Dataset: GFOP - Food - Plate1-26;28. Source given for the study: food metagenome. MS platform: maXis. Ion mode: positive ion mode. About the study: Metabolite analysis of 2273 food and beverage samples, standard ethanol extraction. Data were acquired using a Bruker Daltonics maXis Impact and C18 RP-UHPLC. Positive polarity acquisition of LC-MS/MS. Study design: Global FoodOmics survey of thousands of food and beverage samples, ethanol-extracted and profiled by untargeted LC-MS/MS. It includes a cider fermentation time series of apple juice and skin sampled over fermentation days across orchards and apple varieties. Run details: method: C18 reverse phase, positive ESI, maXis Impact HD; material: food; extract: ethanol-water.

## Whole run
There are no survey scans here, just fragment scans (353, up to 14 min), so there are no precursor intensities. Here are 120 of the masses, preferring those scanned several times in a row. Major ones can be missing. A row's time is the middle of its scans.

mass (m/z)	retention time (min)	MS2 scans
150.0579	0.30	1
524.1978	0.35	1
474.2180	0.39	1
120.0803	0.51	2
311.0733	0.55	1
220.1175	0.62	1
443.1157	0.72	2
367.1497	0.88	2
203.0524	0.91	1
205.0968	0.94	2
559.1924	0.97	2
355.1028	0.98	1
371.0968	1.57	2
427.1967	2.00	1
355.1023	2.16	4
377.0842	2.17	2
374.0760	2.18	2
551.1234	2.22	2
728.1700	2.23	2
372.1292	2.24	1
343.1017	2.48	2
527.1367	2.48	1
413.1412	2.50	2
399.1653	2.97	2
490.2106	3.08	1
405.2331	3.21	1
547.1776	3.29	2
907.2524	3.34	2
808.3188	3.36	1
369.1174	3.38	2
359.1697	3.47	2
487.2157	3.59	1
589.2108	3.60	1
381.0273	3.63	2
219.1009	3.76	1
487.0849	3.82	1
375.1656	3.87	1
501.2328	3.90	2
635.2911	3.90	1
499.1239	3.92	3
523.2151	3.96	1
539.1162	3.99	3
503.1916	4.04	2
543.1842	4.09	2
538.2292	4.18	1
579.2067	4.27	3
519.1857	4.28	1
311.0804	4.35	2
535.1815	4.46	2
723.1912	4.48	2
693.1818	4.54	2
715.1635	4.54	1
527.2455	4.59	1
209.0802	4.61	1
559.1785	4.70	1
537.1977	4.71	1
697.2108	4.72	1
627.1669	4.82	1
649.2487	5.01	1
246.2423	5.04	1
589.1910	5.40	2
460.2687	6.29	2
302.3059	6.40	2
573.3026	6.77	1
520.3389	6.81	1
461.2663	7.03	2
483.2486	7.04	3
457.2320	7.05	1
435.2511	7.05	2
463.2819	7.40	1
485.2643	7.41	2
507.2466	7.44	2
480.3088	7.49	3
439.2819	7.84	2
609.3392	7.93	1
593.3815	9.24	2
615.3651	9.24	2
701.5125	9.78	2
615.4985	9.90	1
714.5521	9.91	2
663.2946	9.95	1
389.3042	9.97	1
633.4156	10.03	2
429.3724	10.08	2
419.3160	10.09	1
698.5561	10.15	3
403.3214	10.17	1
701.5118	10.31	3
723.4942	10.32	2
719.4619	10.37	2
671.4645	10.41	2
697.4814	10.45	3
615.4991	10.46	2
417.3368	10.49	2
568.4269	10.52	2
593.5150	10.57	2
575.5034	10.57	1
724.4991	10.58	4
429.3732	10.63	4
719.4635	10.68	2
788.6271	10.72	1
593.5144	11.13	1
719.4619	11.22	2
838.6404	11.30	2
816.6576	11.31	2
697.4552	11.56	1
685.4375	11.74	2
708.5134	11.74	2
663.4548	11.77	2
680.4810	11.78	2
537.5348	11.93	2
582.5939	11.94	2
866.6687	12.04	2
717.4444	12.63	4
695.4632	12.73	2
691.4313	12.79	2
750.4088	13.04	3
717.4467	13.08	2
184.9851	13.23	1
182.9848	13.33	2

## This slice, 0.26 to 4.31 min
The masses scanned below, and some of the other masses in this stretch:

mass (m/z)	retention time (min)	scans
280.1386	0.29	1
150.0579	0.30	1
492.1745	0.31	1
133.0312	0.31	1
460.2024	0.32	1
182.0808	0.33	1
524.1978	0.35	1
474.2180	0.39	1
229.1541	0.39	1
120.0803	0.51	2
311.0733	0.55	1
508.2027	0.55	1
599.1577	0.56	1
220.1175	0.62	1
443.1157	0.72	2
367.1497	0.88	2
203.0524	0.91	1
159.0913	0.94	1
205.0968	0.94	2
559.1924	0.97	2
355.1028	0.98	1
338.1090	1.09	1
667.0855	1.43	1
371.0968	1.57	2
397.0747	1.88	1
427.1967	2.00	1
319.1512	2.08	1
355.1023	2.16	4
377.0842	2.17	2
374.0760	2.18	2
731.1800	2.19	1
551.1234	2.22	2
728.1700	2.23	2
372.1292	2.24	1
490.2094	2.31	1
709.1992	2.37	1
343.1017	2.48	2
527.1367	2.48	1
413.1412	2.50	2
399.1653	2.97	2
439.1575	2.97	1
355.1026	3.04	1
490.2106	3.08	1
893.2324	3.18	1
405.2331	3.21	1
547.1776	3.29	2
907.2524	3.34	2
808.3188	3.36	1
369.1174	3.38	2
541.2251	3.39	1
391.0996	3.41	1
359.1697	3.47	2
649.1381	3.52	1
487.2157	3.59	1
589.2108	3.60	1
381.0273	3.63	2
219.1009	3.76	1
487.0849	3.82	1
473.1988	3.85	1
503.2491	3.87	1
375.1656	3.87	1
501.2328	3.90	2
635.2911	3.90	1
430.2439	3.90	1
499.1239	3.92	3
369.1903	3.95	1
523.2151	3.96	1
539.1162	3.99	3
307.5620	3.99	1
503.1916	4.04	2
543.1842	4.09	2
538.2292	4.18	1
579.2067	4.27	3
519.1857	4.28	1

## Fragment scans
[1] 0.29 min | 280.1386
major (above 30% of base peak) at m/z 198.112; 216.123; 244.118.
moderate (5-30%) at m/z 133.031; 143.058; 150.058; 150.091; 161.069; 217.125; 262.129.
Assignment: C11H22NO7+; most likely C11H21NO7 as [M+H]+. No structure assigned. Class: Carboxylic acids and derivatives.
Assigned peaks:
150.091 C9H12NO+
198.112 C10H16NO3+
216.123 C10H18NO4+ (CH2O2 + H2O lost)
244.118 C11H18NO5+ (2 H2O lost)
262.129 C11H20NO6+ (H2O lost)
Possible structures for C11H21NO7 [M+H]+ (probability):
22% CC(C)C(NCC(=O)C(O)C(O)C(O)CO)C(=O)O
20% N-(1-Deoxy-1-fructosyl)valine, CC(C)C(NCC1(O)OC(CO)C(O)C1O)C(=O)O
19% N-(1-deoxy-fructopyranos-1-yl)-valine betaine, CC(C)C(NCC1(O)OCC(O)C(O)C1O)C(=O)O
8% CC(C)C(NC(C=O)C(O)C(O)C(O)CO)C(=O)O
31% not listed

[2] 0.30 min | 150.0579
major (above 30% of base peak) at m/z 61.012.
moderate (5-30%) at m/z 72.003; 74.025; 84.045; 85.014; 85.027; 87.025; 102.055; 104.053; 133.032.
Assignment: [M+H]+ of C5H11NO2S: Methionine, CSCCC(N)C(=O)O.

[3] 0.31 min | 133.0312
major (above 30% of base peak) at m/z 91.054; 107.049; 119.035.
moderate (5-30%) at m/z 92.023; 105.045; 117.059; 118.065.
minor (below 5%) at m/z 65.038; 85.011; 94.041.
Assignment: Elutes with scan 2, and the two masses fit one molecule, C5H11NO2S, as [M+H]+ there and [M+H-NH3]+ here. Going by this scan only: No confident formula. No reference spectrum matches.

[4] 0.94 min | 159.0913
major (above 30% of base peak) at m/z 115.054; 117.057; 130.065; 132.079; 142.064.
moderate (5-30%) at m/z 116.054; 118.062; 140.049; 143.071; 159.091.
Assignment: C10H11N2+; most likely C10H10N2 as [M+H]+. No structure assigned.
Assigned peaks:
115.054 C9H7+ (CH4N2 lost)
117.057 C8H7N+•
130.065 C9H8N+ (CH3N lost)
132.079 C9H10N+ (HCN lost)
142.064 C10H8N+ (NH3 lost)
159.091 precursor
Possible structures for C10H10N2 [M+H]+ (probability):
39% 1,2,3,4-tetrahydropyrrolo[2,3-b]indole, c1ccc2c3c([nH]c2c1)NCC3
10% 3-(aziridin-2-yl)-1H-indole, c1ccc2c(C3CN3)c[nH]c2c1
6% 2-(1H-indol-3-yl)ethanimine, N=CCc1c[nH]c2ccccc12
45% not listed

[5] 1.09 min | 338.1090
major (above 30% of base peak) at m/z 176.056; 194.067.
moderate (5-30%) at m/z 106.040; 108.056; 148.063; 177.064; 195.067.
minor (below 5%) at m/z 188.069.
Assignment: Composition C13H16N5O6+; not identified further.
Assigned peaks:
106.040 C5H4N3+
176.056 C7H6N5O+ (C6H10O5 lost)
194.067 C7H8N5O2+ (C6H8O4 lost)
195.067 C11H7N4+

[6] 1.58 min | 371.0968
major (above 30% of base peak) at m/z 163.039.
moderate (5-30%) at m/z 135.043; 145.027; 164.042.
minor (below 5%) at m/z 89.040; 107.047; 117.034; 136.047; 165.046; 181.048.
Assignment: C16H19O10+; most likely C16H18O10 as [M+H]+. No structure assigned.
Assigned peaks:
117.034 C8H5O+
135.043 C8H7O2+
163.039 C9H7O3+
Possible structures for C16H18O10 [M+H]+ (probability):
12% O=C(C=Cc1ccc(O)c(O)c1)OC1CC(O)(C(=O)O)C(O)C(O)C1O
7% O=C(C=Cc1ccc(O)c(O)c1)OC1C(O)C(O)CC(O)(C(=O)O)C1O (in silico)
3% O=C(C=Cc1ccc(O)c(O)c1)OC1(O)CC(O)(C(=O)O)CC(O)C1O
3% O=C(C=Cc1ccc(O)c(O)c1)OC1C(C(=O)O)OC(CO)C(O)C1O
75% not listed

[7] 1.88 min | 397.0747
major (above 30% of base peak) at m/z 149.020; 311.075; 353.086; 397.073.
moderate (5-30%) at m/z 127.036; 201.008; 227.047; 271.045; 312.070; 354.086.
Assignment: C15H18NaO11+; most likely C15H18O11 as [M+Na]+. No structure assigned.
Assigned peaks:
127.036 C4H8NaO3+
149.020 C6H6NaO3+
271.045 C11H11O8+ (C4H7NaO3 lost)
397.073 precursor
Possible structures for C15H18O11 [M+Na]+ (probability):
17% Cc1occc(=O)c1OC1OC(COC(=O)CC(=O)O)C(O)C(O)C1O (in silico)
3% Cc1cc(OC2OC(COC(=O)CC(=O)O)C(O)C(O)C2O)cc(=O)o1 (in silico)
80% not listed

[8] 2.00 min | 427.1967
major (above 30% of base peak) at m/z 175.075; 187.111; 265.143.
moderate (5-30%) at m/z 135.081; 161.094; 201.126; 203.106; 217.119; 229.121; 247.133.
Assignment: C21H31O9+; most likely C21H30O9 as [M+H]+. No structure assigned.
Assigned peaks:
175.075 C11H11O2+
187.111 C13H15O+
201.126 C14H17O+
203.106 C13H15O2+
229.121 C15H17O2+ (C6H14O7 lost)
247.133 C15H19O3+ (C6H12O6 lost)
265.143 C15H21O4+ (C6H10O5 lost)

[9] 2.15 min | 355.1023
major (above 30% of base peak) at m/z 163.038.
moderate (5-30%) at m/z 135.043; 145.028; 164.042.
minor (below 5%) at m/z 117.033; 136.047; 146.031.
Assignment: Putatively Chlorogenic Acid (C16H18O9, [M+H]+): O=C(C=Cc1ccc(O)c(O)c1)OC1CC(O)(C(=O)O)CC(O)C1O The spectrum does not separate it from Cryptochlorogenic acid (O=C(C=Cc1ccc(O)c(O)c1)OC1C(O)CC(O)(C(=O)O)CC1O).
Assigned peaks:
117.033 C8H5O+
135.043 C8H7O2+
145.028 C9H5O2+
163.038 C9H7O3+ (C7H12O6 lost)

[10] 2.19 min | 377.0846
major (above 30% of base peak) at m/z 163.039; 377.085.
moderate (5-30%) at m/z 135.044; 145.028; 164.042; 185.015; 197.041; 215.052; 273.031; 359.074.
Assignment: Appears at about the same time as scan 9, and together they fit one molecule, C16H18O9, as [M+H]+ there and [M+Na]+ here. Chlorogenic Acid, O=C(C=Cc1ccc(O)c(O)c1)OC1CC(O)(C(=O)O)CC(O)C1O or a close isomer (C16H18O9, [M+Na]+).
Assigned peaks:
135.044 C8H7O2+
145.028 C9H5O2+
163.039 C9H7O3+
197.041 C7H10NaO5+ (C9H8O4 lost)
215.052 C7H12NaO6+ (C9H6O3 lost)
359.074 C16H16NaO8+ (H2O lost)
377.085 precursor
Possible structures for C16H18O9 [M+Na]+ (probability):
48% Chlorogenic Acid, O=C(C=Cc1ccc(O)c(O)c1)OC1CC(O)(C(=O)O)CC(O)C1O
13% Cryptochlorogenic acid, O=C(C=Cc1ccc(O)c(O)c1)OC1C(O)CC(O)(C(=O)O)CC1O
5% 1-Caffeoylquinic acid, O=C(C=Cc1ccc(O)c(O)c1)OC1(C(=O)O)CC(O)C(O)C(O)C1
34% not listed

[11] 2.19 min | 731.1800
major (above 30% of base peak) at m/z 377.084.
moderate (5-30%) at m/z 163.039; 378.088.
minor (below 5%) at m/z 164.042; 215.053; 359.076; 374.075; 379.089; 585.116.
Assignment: Elutes with scan 9, and the two masses fit one molecule, C16H18O9, as [M+H]+ there and [2M+Na]+ here. That would make the ion C32H36NaO18+.
Assigned peaks:
163.039 C9H7O3+

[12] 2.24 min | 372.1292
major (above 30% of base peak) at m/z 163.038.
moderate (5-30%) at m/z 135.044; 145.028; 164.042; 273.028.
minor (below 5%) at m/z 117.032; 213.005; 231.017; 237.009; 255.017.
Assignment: Comes out with scan 9, and together they fit one molecule, C16H18O9, as [M+H]+ there and [M+NH4]+ here. That would make the ion C16H22NO9+.
Assigned peaks:
117.032 C8H5O+
135.044 C8H7O2+
145.028 C9H5O2+
163.038 C9H7O3+
Possible structures for C16H18O9 [M+NH4]+ (probability):
10% Chlorogenic Acid, O=C(C=Cc1ccc(O)c(O)c1)OC1CC(O)(C(=O)O)CC(O)C1O
90% not listed

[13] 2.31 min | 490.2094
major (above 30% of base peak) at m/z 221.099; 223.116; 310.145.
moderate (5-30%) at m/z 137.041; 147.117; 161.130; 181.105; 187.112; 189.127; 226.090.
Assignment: Neutral losses: C6H12O6 to 310.145. Fragments with one fitting formula: 147.117 C11H15+. Ranked ion formulas (unconfirmed): C22H36NO9S+, score 0.22. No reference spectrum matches.

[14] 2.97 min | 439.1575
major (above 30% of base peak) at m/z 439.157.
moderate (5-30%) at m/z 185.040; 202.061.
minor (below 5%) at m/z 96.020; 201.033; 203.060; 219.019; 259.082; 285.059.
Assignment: C19H28NaO10+; most likely C19H28O10 as [M+Na]+. No structure assigned.
Assigned peaks:
96.020 C5H4O2+•
185.040 C6H10NaO5+
439.157 precursor
Possible structures for C19H28O10 [M+Na]+ (probability):
28% COc1cc(C=CCO)ccc1OC(CO)COC1OC(CO)C(O)C(O)C1O
72% not listed

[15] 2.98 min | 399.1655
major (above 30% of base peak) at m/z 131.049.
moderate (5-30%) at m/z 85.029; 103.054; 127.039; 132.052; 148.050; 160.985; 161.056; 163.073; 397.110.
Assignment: C19H27O9+; most likely C19H26O9 as [M+H]+. No structure assigned.
Assigned peaks:
85.029 C4H5O2+
103.054 C8H7+
127.039 C6H7O3+
131.049 C9H7O+
148.050 C9H8O2+•

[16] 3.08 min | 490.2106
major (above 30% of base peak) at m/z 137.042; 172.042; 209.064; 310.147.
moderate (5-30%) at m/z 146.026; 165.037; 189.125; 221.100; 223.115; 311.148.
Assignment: Neutral losses: C6H12O6 to 310.147. No confident formula. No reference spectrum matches.

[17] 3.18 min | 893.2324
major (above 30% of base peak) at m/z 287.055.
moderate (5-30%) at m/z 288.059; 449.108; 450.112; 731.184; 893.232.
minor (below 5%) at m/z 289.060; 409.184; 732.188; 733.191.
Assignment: [M]+ of C40H45O23; a weak lead is Cyanidin-3-p-hydroxybenzoyl sophoroside-5-glucoside, O=C(OCC1OC(OC2C(Oc3cc4c(OC5OC(CO)C(O)C(O)C5O)cc(O)cc4[o+]c3-c3ccc(O)c(O)c3)OC(CO)C(O)C2O)C(O)C(O)C1O)c1ccc(O)cc1 or something close to it. Class: Flavonoids.
Assigned peaks:
287.055 C15H11O6+
449.108 C21H21O11+
893.232 precursor
Possible structures for C40H45O23 [M]+ (probability):
41% Cyanidin-3-p-hydroxybenzoyl sophoroside-5-glucoside, O=C(OCC1OC(OC2C(Oc3cc4c(OC5OC(CO)C(O)C(O)C5O)cc(O)cc4[o+]c3-c3ccc(O)c(O)c3)OC(CO)C(O)C2O)C(O)C(O)C1O)c1ccc(O)cc1
23% O=C(OCC1OC(Oc2cc3c(OC4OC(CO)C(O)C(O)C4O)cc(O)cc3[o+]c2-c2ccc(O)c(O)c2)C(OC2OC(CO)C(O)C(O)C2O)C(O)C1O)c1ccc(O)cc1
11% O=C(OCC1OC(Oc2cc(O)c3cc(OC4OC(CO)C(O)C(O)C4O)c(-c4ccc(O)c(O)c4)[o+]c3c2)C(O)C(O)C1O)c1ccc(OC2OC(CO)C(O)C(O)C2O)cc1
25% not listed

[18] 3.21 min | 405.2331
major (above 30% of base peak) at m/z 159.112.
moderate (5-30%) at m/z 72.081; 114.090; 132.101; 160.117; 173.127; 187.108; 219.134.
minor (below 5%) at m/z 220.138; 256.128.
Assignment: C17H33N4O7+; most likely C17H32N4O7 as [M+H]+. No structure assigned.
Assigned peaks:
72.081 C4H10N+
132.101 C6H14NO2+
159.112 C7H15N2O2+
173.127 C8H17N2O2+
187.108 C8H15N2O3+
219.134 C9H19N2O4+ (C8H14N2O3 lost)
Possible structures for C17H32N4O7 [M+H]+ (probability):
16% CC(C)CC(NC(=O)C(CO)NC(=O)C(NC(=O)C(N)CO)C(C)C)C(=O)O (in silico)
6% CCC(C)C(NC(=O)C(CO)NC(=O)C(NC(=O)C(N)CO)C(C)C)C(=O)O (in silico)
78% not listed

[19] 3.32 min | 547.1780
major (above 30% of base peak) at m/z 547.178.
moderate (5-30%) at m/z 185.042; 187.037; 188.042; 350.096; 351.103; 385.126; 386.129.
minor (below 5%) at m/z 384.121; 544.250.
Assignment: [M+Na]+ of C25H32O12; a weak lead is COc1cc(C(O)C(CO)Oc2ccc(C=CCO)cc2OC2OC(CO)C(O)C(O)C2O)ccc1O or something close to it.
Assigned peaks:
185.042 C6H10NaO5+
351.103 C15H20NaO8+ (C10H12O4 lost)
547.178 precursor
Possible structures for C25H32O12 [M+Na]+ (probability):
7% COc1cc(C(O)C(CO)Oc2ccc(C=CCO)cc2OC2OC(CO)C(O)C(O)C2O)ccc1O
5% COc1cc(C(O)C(O)COc2ccc(C=COC3OC(CO)C(O)C(O)C3O)cc2OC)ccc1O
88% not listed

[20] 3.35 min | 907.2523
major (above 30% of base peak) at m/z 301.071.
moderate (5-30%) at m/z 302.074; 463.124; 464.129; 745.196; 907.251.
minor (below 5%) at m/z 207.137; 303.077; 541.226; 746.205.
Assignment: C41H47O23+; most likely C41H47O23 as [M]+. No structure assigned. Class: Flavonoids.
Assigned peaks:
301.071 C16H13O6+
463.124 C22H23O11+
745.196 C35H37O18+ (C6H10O5 lost)
907.251 precursor
Possible structures for C41H47O23 [M]+ (probability):
19% Peonidin 3-p-hydroxybenzoyl sophoroside-5-glucoside, COc1cc(-c2[o+]c3cc(O)cc(OC4OC(CO)C(O)C(O)C4O)c3cc2OC2OC(COC(=O)c3ccc(O)cc3)C(O)C(O)C2OC2OC(CO)C(O)C(O)C2O)ccc1O
81% not listed

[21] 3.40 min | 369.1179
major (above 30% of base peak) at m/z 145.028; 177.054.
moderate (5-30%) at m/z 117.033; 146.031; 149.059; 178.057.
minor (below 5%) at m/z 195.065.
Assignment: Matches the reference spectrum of 4-Feruloylquinic acid. Formula C17H20O9, ion [M+H]+, structure COc1cc(C=CC(=O)OC2C(O)CC(O)(C(=O)O)CC2O)ccc1O. Alternative with the same formula: 3-O-Feruloylquinic acid (COc1cc(C=CC(=O)OC2CC(O)(C(=O)O)CC(O)C2O)ccc1O).
Assigned peaks:
117.033 C8H5O+
145.028 C9H5O2+
149.059 C9H9O2+
177.054 C10H9O3+ (C7H12O6 lost)

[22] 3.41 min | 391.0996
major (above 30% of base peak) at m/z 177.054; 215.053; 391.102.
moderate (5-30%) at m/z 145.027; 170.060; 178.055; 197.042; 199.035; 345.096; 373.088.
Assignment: Comes out with scan 21, and the two masses fit one molecule, C17H20O9, as [M+H]+ there and [M+Na]+ here. Without that clue: Tentative: 3-O-Feruloylquinic acid (C17H20O9, [M+Na]+), COc1cc(C=CC(=O)OC2CC(O)(C(=O)O)CC(O)C2O)ccc1O, or a close isomer. The isomer Methyl chlorogenate (COC(=O)C1(O)CC(O)C(O)C(OC(=O)C=Cc2ccc(O)c(O)c2)C1) fits about as well.
Assigned peaks:
145.027 C9H5O2+
177.054 C10H9O3+
199.035 C10H8NaO3+ (C7H12O6 lost)
373.088 C17H18NaO8+ (H2O lost)
391.102 precursor

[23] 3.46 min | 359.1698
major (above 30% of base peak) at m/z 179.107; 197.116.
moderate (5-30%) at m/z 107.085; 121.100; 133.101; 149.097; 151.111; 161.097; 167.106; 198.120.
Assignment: C17H27O8+; most likely C17H26O8 as [M+H]+. No structure assigned.
Assigned peaks:
107.085 C8H11+
121.100 C9H13+
133.101 C10H13+
151.111 C10H15O+
161.097 C11H13O+ (C6H14O7 lost)
167.106 C10H15O2+ (C7H12O6 lost)
179.107 C11H15O2+ (C6H12O6 lost)
197.116 C11H17O3+ (C6H10O5 lost)

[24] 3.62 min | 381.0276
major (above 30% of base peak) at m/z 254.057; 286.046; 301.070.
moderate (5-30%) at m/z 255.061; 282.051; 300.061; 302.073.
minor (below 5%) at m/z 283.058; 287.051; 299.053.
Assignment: C16H13O9S+; most likely C16H12O9S as [M+H]+. No structure assigned.
Assigned peaks:
254.057 C15H10O4+•
282.051 C16H10O5+•
283.058 C16H11O5+ (H2O4S lost)
286.046 C15H10O6+•
299.053 C16H11O6+ (H2O3S lost)
300.061 C16H12O6+•
301.070 C16H13O6+ (SO3 lost)

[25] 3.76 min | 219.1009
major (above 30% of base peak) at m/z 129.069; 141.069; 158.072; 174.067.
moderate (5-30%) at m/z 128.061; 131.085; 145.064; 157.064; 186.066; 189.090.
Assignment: Composition C13H15O3+; not identified further.
Assigned peaks:
128.061 C10H8+•
129.069 C10H9+ (C3H6O3 lost)
131.085 C10H11+ (C3H4O3 lost)
141.069 C11H9+ (C2H6O3 lost)
145.064 C10H9O+ (C3H6O2 lost)
157.064 C11H9O+ (C2H6O2 lost)
158.072 C11H10O+•
174.067 C11H10O2+•
186.066 C12H10O2+•
189.090 C12H13O2+ (CH2O lost)

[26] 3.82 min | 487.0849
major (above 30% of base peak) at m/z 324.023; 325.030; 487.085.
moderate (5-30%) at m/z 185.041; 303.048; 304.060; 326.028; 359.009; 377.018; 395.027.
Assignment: Hyperoside, O=c1c(OC2OC(CO)C(O)C(O)C2O)c(-c2ccc(O)c(O)c2)oc2cc(O)cc(O)c12 or a close isomer (C21H20O12, [M+Na]+).
Assigned peaks:
185.041 C6H10NaO5+
324.023 C15H9NaO7+•
325.030 C15H10NaO7+ (C6H10O5 lost)
487.085 precursor
Possible structures for C21H20O12 [M+Na]+ (probability):
40% Hyperoside, O=c1c(OC2OC(CO)C(O)C(O)C2O)c(-c2ccc(O)c(O)c2)oc2cc(O)cc(O)c12
4% Spiraeoside, O=c1c(O)c(-c2ccc(OC3OC(CO)C(O)C(O)C3O)c(O)c2)oc2cc(O)cc(O)c12
56% not listed

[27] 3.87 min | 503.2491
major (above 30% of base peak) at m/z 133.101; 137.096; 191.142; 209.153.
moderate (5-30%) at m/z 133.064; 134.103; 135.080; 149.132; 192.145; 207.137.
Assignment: Composition C24H39O11+; not identified further.
Assigned peaks:
133.064 C9H9O+
133.101 C10H13+
135.080 C9H11O+
137.096 C9H13O+
149.132 C11H17+
191.142 C13H19O+
207.137 C13H19O2+
209.153 C13H21O2+

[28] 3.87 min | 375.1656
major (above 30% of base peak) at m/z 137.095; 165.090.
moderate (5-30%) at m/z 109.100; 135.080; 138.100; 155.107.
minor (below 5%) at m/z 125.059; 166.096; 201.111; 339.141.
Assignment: Tentative composition C17H27O9+.
Assigned peaks:
109.100 C8H13+
135.080 C9H11O+
137.095 C9H13O+
155.107 C9H15O2+
165.090 C10H13O2+

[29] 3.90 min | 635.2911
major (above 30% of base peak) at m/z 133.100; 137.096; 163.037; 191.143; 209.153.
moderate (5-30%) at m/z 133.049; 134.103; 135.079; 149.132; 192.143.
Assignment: C29H47O15+; most likely C29H46O15 as [M+H]+. No structure assigned. Class: Fatty Acyls.
Assigned peaks:
133.049 C5H9O4+
133.100 C10H13+
137.096 C9H13O+
149.132 C11H17+
163.037 C9H7O3+
191.143 C13H19O+
209.153 C13H21O2+
Possible structures for C29H46O15 [M+H]+ (probability):
15% CC1=CC(=O)CC(C)(C)C1C=CC(C)OC1OC(COC2OCC(O)C(O)C2O)C(O)C(O)C1OC1OCC(O)(CO)C1O (in silico)
4% CC1=CC(=O)CC(C)(C)C1C=CC(C)OC1OC(COC2OCC(O)(CO)C2O)C(O)C(O)C1OC1OCC(O)(CO)C1O (in silico)
81% not listed

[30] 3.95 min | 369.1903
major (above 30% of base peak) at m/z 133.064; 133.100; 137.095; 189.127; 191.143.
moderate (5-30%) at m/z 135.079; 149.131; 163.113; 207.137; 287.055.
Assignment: C19H29O7+; most likely C19H28O7 as [M+H]+. No structure assigned.
Assigned peaks:
133.064 C9H9O+
133.100 C10H13+
137.095 C9H13O+
149.131 C11H17+
189.127 C13H17O+ (C6H12O6 lost)
191.143 C13H19O+ (C6H10O6 lost)
207.137 C13H19O2+ (C6H10O5 lost)
Possible structures for C19H28O7 [M+H]+ (probability):
14% CC1=CC(=O)CC(C)(C)C1C=CC(C)OC1OC(CO)C(O)C(O)C1=O (in silico)
86% not listed

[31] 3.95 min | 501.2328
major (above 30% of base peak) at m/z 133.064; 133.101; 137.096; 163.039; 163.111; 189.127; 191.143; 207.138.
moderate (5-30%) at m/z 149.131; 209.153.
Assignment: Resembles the [M+H]+ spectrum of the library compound (CC1=C(C=CC(C)OC2OC(CO)C(O)C(O)C2OC2OCC(O)(CO)C2O)C(C)(C)CC(=O)C1, m/z 503.2487); the precursor differs by -H2. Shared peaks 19, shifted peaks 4. Formula C24H36O11, [M+H]+. The scaffold is a hypothesis.
Assigned peaks:
133.064 C9H9O+
133.101 C10H13+
137.096 C9H13O+
149.131 C11H17+
189.127 C13H17O+
191.143 C13H19O+
207.138 C13H19O2+
209.153 C13H21O2+

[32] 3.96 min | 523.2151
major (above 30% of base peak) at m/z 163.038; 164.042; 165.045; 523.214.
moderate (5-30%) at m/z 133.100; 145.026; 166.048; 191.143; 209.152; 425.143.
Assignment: Comes out with scan 31, and together they fit one molecule, C24H36O11, as [M+H]+ there and [M+Na]+ here. That would make the ion C24H36NaO11+.
Assigned peaks:
133.100 C10H13+
145.026 C7H6NaO2+
163.038 C9H7O3+
191.143 C13H19O+
209.152 C13H21O2+
523.214 precursor

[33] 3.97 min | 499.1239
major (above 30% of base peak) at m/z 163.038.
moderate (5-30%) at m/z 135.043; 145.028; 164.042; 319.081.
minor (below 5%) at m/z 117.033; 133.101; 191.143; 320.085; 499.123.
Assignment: Isochlorogenic acid A, C25H24O12, [M+H-H2O]+, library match (level 2). SMILES O=C(C=Cc1ccc(O)c(O)c1)OC1CC(O)(C(=O)O)CC(OC(=O)C=Cc2ccc(O)c(O)c2)C1O The spectrum does not separate it from Cynarin (O=C(C=Cc1ccc(O)c(O)c1)OC1CC(OC(=O)C=Cc2ccc(O)c(O)c2)(C(=O)O)CC(O)C1O).
Assigned peaks:
117.033 C8H5O+
135.043 C8H7O2+
145.028 C9H5O2+
163.038 C9H7O3+
319.081 C16H15O7+ (C9H8O4 lost)
499.123 precursor

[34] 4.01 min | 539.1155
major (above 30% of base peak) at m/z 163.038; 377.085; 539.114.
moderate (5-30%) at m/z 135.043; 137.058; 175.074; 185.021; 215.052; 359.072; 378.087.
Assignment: Isochlorogenic acid A, O=C(C=Cc1ccc(O)c(O)c1)OC1CC(O)(C(=O)O)CC(OC(=O)C=Cc2ccc(O)c(O)c2)C1O or a close isomer (C25H24O12, [M+Na]+).
Assigned peaks:
135.043 C8H7O2+
137.058 C8H9O2+
163.038 C9H7O3+
175.074 C11H11O2+
185.021 C9H6NaO3+
215.052 C7H12NaO6+
359.072 C16H16NaO8+ (C9H8O4 lost)
539.114 precursor
Possible structures for C25H24O12 [M+Na]+ (probability):
28% Isochlorogenic acid A, O=C(C=Cc1ccc(O)c(O)c1)OC1CC(O)(C(=O)O)CC(OC(=O)C=Cc2ccc(O)c(O)c2)C1O
12% O=C(C=Cc1ccc(O)c(O)c1)OC1CC(OC(=O)C=Cc2ccc(O)c(O)c2)C(O)C(O)(C(=O)O)C1
9% 1,4-Dicaffeoylquinic acid, O=C(C=Cc1ccc(O)c(O)c1)OC1C(O)CC(OC(=O)C=Cc2ccc(O)c(O)c2)(C(=O)O)CC1O
6% O=C(C=Cc1ccc(O)c(O)c1)OC1CCC(OC(=O)C=Cc2ccc(O)c(O)c2)(C(=O)O)C(O)C1O
5% O=C(C=Cc1ccc(O)c(O)c1)OC1CC(O)(C(=O)O)CC(O)C1OC(=O)C=Cc1cccc(O)c1O
40% not listed

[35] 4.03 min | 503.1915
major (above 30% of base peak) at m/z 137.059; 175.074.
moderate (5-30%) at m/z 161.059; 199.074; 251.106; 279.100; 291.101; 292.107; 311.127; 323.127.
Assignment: Composition C26H31O10+; not identified further.
Assigned peaks:
137.059 C8H9O2+
161.059 C10H9O2+
175.074 C11H11O2+
199.074 C13H11O2+
251.106 C17H15O2+
279.100 C18H15O3+
291.101 C19H15O3+
292.107 C19H16O3+•
311.127 C19H19O4+ (C7H12O6 lost)
323.127 C20H19O4+ (C6H12O6 lost)

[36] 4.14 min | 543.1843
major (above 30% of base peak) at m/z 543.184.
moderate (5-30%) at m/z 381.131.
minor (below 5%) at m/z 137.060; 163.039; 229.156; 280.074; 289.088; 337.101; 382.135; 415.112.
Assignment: C26H32NaO11+; most likely C26H32O11 as [M+Na]+. No structure assigned.
Assigned peaks:
137.060 C8H9O2+
163.039 C9H7O3+
229.156 C14H22NaO+
289.088 C10H18NaO8+
337.101 C18H18NaO5+
543.184 precursor

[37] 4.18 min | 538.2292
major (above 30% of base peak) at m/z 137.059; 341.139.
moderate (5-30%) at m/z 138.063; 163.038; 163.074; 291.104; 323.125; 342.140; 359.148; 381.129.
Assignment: [M+NH4]+ of C26H32O11; a weak lead is Matairesinoside, COc1cc(CC2COC(=O)C2Cc2ccc(OC3OC(CO)C(O)C(O)C3O)c(OC)c2)ccc1O or something close to it. Class: Lignan glycosides.
Assigned peaks:
137.059 C8H9O2+
163.038 C9H7O3+
163.074 C10H11O2+
291.104 C12H19O8+
341.139 C20H21O5+ (C6H15NO6 lost)
359.148 C20H23O6+ (C6H13NO5 lost)

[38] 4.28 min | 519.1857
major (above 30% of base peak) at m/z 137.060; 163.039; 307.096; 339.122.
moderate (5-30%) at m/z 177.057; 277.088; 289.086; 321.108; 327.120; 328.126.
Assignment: Composition C26H31O11+; not identified further.
Assigned peaks:
137.060 C8H9O2+
163.039 C9H7O3+
307.096 C19H15O4+
327.120 C19H19O5+ (C7H12O6 lost)
339.122 C20H19O5+ (C6H12O6 lost)
Possible structures for C26H30O11 [M+H]+ (probability):
10% COc1cc(C2Oc3c(OC)cc(C=CC=O)cc3C2COC2OC(CO)C(O)C(O)C2O)ccc1O
6% simplexoside, COc1cc(C2OCC3C(c4ccc5c(c4)OCO5)OCC23)ccc1OC1OC(CO)C(O)C(O)C1O
84% not listed

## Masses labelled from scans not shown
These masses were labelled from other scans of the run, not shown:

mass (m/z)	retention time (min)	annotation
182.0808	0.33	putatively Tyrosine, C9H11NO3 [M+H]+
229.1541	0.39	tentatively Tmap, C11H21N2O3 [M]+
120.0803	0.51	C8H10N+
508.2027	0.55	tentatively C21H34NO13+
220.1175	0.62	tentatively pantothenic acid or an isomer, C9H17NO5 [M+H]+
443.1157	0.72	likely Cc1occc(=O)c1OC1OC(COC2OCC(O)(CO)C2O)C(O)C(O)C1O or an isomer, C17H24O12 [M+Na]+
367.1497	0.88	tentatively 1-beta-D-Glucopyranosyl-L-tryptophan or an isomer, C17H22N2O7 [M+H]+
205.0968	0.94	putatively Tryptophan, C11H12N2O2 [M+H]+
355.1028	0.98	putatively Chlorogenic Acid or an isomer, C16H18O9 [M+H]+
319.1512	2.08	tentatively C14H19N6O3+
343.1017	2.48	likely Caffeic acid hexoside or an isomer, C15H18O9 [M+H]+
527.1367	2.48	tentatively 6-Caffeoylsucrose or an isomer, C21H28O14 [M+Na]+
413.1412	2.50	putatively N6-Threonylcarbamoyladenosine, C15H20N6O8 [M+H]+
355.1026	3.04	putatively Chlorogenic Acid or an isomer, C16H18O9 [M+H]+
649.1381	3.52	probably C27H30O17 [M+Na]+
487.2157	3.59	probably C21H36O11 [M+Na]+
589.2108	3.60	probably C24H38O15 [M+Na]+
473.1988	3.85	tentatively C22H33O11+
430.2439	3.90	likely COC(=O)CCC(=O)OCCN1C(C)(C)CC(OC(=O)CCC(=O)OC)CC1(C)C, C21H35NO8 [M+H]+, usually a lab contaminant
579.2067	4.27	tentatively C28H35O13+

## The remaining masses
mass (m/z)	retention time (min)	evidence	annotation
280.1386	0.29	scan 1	probably C11H21NO7 [M+H]+
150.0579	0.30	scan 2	likely Methionine, C5H11NO2S [M+H]+
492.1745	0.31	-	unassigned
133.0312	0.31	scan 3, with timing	probably [M+H-NH3]+ of the molecule that gives 150.0579 (likely Methionine)
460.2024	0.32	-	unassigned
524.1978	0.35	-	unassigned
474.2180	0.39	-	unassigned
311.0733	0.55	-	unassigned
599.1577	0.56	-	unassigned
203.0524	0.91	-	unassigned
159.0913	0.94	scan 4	probably C10H10N2 [M+H]+
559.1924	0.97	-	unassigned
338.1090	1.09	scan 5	C13H16N5O6+
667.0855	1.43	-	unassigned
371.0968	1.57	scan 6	probably C16H18O10 [M+H]+
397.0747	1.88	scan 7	probably C15H18O11 [M+Na]+
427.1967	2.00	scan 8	probably C21H30O9 [M+H]+
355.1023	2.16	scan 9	putatively Chlorogenic Acid or an isomer, C16H18O9 [M+H]+
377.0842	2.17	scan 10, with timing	probably [M+Na]+ of the molecule that gives 355.1023 (putatively Chlorogenic Acid or an isomer)
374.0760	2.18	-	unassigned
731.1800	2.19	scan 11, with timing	probably [2M+Na]+ of the molecule that gives 355.1023 (putatively Chlorogenic Acid or an isomer)
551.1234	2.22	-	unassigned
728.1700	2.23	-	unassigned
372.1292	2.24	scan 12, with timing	probably [M+NH4]+ of the molecule that gives 355.1023 (putatively Chlorogenic Acid or an isomer)
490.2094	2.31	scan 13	unassigned
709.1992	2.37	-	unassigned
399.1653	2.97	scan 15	probably C19H26O9 [M+H]+
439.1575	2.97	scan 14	probably C19H28O10 [M+Na]+
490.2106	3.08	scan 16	unassigned
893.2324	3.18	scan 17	tentatively Cyanidin-3-p-hydroxybenzoyl sophoroside-5-glucoside or an isomer, C40H45O23 [M]+
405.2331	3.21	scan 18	probably C17H32N4O7 [M+H]+
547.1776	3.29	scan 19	tentatively COc1cc(C(O)C(CO)Oc2ccc(C=CCO)cc2OC2OC(CO)C(O)C(O)C2O)ccc1O or an isomer, C25H32O12 [M+Na]+
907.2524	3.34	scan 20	probably C41H47O23 [M]+
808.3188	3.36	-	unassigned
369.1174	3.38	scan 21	putatively 4-Feruloylquinic acid or an isomer, C17H20O9 [M+H]+
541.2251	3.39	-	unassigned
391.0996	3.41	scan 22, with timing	tentatively 3-O-Feruloylquinic acid or an isomer, C17H20O9 [M+Na]+, though it may just be [M+Na]+ of the molecule that gives 369.1174 (putatively 4-Feruloylquinic acid or an isomer)
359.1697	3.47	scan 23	probably C17H26O8 [M+H]+
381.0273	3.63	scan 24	probably C16H12O9S [M+H]+
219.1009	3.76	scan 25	C13H15O3+
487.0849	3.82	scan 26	Hyperoside or an isomer, C21H20O12 [M+Na]+
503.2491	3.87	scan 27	C24H39O11+
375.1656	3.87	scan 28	tentatively C17H27O9+
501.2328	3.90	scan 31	probably C24H36O11 [M+H]+
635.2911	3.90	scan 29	probably C29H46O15 [M+H]+
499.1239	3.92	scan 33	putatively Isochlorogenic acid A or an isomer, C25H24O12 [M+H-H2O]+
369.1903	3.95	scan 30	probably C19H28O7 [M+H]+
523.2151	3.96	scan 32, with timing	probably [M+Na]+ of the molecule that gives 501.2328 (C24H36O11)
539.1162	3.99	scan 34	Isochlorogenic acid A or an isomer, C25H24O12 [M+Na]+
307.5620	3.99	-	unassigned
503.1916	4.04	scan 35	C26H31O10+
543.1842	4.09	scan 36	probably C26H32O11 [M+Na]+
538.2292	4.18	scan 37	tentatively Matairesinoside or an isomer, C26H32O11 [M+NH4]+
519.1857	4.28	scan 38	C26H31O11+

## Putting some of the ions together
- At 0.30 min, 2 masses probably come from one molecule, likely Methionine (C5H11NO2S): 150.0579 [M+H]+ and 133.0312 [M+H-NH3]+.
- At 2.16 min, 4 masses probably come from one molecule, putatively Chlorogenic Acid or an isomer (C16H18O9): 355.1023 [M+H]+, 377.0842 [M+Na]+, 372.1292 [M+NH4]+ and 731.1800 [2M+Na]+.
- At 3.90 min, 2 masses probably come from one molecule, C24H36O11: 501.2328 [M+H]+ and 523.2151 [M+Na]+.